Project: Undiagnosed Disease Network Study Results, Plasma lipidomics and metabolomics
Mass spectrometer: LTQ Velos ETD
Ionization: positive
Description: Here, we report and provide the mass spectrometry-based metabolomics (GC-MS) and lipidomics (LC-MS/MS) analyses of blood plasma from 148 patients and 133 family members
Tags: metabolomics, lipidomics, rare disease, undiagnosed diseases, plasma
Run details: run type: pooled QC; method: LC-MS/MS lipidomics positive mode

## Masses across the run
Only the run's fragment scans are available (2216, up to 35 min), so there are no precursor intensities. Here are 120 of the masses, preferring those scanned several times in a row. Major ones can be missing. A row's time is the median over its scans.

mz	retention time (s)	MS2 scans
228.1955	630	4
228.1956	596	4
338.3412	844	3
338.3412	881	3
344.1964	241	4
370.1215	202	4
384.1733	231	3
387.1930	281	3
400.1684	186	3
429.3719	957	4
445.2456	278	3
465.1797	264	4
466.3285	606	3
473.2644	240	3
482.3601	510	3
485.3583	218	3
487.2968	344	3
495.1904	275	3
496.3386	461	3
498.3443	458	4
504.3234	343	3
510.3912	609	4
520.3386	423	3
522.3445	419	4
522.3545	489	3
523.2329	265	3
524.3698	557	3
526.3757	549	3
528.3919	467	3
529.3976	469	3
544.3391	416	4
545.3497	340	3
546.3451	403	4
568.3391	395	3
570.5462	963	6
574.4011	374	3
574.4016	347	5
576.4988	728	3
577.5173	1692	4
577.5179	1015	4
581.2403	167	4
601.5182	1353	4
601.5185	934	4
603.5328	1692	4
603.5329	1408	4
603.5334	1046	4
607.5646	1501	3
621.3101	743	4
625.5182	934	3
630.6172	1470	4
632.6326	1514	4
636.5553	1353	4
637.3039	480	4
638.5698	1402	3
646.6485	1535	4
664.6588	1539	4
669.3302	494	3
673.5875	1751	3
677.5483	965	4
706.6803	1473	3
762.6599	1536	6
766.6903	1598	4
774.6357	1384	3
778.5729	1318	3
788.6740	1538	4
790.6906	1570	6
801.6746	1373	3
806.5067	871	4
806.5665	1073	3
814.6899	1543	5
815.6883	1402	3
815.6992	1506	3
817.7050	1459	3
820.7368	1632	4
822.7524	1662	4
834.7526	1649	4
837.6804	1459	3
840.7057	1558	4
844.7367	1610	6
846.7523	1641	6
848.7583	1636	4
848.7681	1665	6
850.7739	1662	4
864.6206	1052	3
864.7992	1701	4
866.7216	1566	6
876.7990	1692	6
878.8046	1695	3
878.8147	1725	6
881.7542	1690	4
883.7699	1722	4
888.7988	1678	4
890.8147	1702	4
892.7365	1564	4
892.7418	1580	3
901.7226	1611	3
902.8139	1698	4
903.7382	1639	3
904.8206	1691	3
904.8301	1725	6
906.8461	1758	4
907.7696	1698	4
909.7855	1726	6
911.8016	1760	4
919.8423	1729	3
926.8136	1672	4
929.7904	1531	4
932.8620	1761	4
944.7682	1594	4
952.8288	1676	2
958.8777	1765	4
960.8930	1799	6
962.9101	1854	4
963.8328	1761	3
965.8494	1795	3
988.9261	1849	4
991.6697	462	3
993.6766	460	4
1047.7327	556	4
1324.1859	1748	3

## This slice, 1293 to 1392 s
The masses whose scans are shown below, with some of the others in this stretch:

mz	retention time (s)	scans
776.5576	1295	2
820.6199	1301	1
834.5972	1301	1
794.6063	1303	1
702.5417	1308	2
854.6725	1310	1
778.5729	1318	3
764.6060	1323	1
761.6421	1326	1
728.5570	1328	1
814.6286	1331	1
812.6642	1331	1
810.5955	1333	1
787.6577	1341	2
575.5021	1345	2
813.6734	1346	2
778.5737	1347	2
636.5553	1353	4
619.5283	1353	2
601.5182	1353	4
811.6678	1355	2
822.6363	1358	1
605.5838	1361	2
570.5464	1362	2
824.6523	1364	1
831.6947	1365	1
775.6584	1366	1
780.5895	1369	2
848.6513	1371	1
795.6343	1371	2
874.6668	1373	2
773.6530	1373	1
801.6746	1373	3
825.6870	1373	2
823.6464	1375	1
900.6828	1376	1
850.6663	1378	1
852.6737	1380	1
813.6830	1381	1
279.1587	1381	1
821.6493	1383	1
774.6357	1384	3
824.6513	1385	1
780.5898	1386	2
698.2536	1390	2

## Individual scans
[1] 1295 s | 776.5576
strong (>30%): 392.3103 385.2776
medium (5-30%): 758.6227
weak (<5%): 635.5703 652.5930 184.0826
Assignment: Best ion formula, uncertain: C45H79NO7P+. A better scan would help confirm this.

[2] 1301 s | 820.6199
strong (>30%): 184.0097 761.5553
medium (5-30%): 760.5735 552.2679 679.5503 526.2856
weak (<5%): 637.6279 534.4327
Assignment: Best ion formula, uncertain: C48H87NO7P+. A better scan would help confirm this. Much of the strong signal is not assigned to this ion.

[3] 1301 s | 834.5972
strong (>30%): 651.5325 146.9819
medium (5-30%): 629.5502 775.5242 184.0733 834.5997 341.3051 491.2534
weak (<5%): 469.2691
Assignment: Mass differences fit C3H9N to 775.5242. Best ion formula, uncertain: C46H86NNaO8P+. Estimated probability 0.59. Likely class: Glycerophospholipids.

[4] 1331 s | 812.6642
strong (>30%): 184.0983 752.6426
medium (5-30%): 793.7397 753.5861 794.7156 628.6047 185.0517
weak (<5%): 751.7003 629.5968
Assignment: Mass differences fit C2H4O2 to 752.6426. Best ion formula, uncertain: C45H93N2NaO6P+. The selected precursor is its M+1 isotope peak. Estimated probability 0.51.

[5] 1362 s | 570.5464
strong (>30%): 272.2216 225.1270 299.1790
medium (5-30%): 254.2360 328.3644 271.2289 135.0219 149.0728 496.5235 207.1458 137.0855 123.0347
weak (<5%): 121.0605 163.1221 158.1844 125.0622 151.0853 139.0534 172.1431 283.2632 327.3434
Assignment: Best ion formula, uncertain: C35H72NO4+. A better scan would help confirm this.

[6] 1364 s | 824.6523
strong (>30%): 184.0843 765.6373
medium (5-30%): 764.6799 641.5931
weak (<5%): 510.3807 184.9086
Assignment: Best ion formula, uncertain: C48H91NO7P+. A better scan would help confirm this.

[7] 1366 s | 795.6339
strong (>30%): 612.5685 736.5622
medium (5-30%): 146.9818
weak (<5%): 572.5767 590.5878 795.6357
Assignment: Mass differences fit C3H9N to 736.5622. Ion C44H89N2NaO6P+, likely [M+Na]+ of C44H89N2O6P; structure open. Estimated probability 0.76. Likely class: Sphingolipids.

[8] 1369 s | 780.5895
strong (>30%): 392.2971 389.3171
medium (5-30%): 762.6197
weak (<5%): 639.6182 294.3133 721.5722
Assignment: Best ion formula, uncertain: C45H83NO7P+.

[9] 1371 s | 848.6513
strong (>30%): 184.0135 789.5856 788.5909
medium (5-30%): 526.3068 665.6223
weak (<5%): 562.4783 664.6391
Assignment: Ion formula C50H91NO7P+; adduct and structure open. A better scan would help confirm this.

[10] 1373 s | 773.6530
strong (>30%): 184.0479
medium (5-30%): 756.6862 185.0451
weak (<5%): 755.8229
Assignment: Comes out with scan 7, and together they fit one molecule, C44H89N2O6P, as [M+Na]+ there and [M+H]+ here. The ion is then C44H90N2O6P+.

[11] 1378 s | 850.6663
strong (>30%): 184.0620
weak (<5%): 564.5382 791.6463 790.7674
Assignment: Best ion formula, uncertain: C50H93NO7P+. A better scan would help confirm this.

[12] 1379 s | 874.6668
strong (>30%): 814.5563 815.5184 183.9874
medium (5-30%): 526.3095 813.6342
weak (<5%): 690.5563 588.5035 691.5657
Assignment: Best ion formula, uncertain: C52H93NO7P+. A better scan would help confirm this. Much of the strong signal is not assigned to this ion.

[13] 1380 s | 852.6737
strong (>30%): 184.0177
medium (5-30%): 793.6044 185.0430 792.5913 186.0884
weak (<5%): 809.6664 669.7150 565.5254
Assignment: Best ion formula, uncertain: C50H93NO7P+. The selected precursor is its M+2 isotope peak.

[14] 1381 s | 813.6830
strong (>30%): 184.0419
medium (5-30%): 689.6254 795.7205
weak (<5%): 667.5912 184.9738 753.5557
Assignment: Ion formula C47H94N2O6P+; adduct and structure open. A better scan would help confirm this.

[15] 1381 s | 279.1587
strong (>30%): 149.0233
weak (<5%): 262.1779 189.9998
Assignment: Ion C16H23O4+, likely [M+H]+ of C16H22O4; structure open. Estimated probability 0.82. Likely class: Benzene and substituted derivatives.
Candidates for C16H22O4 [M+H]+, with the chance of each:
Dibutyl phthalate, CCCCOC(=O)c1ccccc1C(=O)OCCCC 0.29
Diisobutyl phthalate, CC(C)COC(=O)c1ccccc1C(=O)OCC(C)C 0.08
Octyl hydrogen phthalate, CCCCCCCCOC(=O)c1ccccc1C(=O)O 0.05
not listed 0.58

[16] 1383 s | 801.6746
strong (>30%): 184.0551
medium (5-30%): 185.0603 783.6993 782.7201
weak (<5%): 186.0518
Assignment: Best ion formula, uncertain: C46H92N2O6P+. The selected precursor is its M+2 isotope peak.

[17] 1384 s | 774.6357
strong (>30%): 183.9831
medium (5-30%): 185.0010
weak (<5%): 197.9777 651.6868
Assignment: Best ion formula, uncertain: C44H89NO7P+. A better scan would help confirm this. Much of the strong signal is not assigned to this ion.

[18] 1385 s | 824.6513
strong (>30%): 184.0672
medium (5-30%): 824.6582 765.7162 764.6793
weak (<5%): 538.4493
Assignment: Best ion formula, uncertain: C48H91NO7P+. Much of the strong signal is not assigned to this ion.

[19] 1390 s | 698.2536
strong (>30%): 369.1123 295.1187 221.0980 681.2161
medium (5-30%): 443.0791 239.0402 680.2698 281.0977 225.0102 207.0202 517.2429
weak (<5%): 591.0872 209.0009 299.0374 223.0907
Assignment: Likely siloxane background ion. A better scan would help confirm this. Estimated probability 0.93.

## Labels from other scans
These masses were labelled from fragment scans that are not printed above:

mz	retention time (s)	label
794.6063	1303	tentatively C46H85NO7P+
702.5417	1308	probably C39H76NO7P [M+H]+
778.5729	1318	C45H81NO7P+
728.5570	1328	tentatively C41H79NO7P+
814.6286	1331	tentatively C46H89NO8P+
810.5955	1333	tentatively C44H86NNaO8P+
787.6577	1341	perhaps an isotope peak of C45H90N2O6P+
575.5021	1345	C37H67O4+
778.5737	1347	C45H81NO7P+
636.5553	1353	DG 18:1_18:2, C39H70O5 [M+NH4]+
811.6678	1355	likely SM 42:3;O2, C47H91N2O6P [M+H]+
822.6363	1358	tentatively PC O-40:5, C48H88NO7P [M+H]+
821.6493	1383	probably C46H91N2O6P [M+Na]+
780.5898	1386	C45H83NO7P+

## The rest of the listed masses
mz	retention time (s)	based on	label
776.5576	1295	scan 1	tentatively C45H79NO7P+
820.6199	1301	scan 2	tentatively C48H87NO7P+ (the spectrum may be mixed)
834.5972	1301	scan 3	tentatively C46H86NNaO8P+
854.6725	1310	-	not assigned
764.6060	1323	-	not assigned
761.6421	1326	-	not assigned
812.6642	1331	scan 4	perhaps an isotope peak of C45H93N2NaO6P+
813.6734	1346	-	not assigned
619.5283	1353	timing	probably [M+H]+ of the molecule that gives 636.5553 (DG 18:1_18:2)
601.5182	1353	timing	probably [M+H-H2O]+ of the molecule that gives 636.5553 (DG 18:1_18:2)
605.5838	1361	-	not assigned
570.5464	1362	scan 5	tentatively C35H72NO4+
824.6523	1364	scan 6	tentatively C48H91NO7P+
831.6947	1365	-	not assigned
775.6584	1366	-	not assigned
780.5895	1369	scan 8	tentatively C45H83NO7P+
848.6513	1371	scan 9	probably C50H91NO7P+
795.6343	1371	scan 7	probably C44H89N2O6P [M+Na]+
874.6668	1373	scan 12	tentatively C52H93NO7P+ (the spectrum may be mixed)
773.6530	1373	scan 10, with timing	probably [M+H]+ of the molecule that gives 795.6343 (C44H89N2O6P)
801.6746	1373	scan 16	perhaps an isotope peak of C46H92N2O6P+
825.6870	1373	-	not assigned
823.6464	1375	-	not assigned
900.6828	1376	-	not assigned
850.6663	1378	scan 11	tentatively C50H93NO7P+
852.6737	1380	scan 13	perhaps an isotope peak of C50H93NO7P+
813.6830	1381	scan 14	probably C47H94N2O6P+
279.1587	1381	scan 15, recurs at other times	probably C16H22O4 [M+H]+ (perhaps background, or a peak's tail)
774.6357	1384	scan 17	tentatively C44H89NO7P+ (the spectrum may be mixed)
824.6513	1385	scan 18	tentatively C48H91NO7P+ (the spectrum may be mixed)
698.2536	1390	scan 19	probably a siloxane background ion

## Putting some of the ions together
- At 1353 s, 3 masses probably come from one molecule, DG 18:1_18:2 (C39H70O5): 636.5553 [M+NH4]+, 619.5283 [M+H]+ and 601.5182 [M+H-H2O]+.
- At 1371 s, 2 masses probably come from one molecule, C44H89N2O6P: 795.6343 [M+Na]+ and 773.6530 [M+H]+.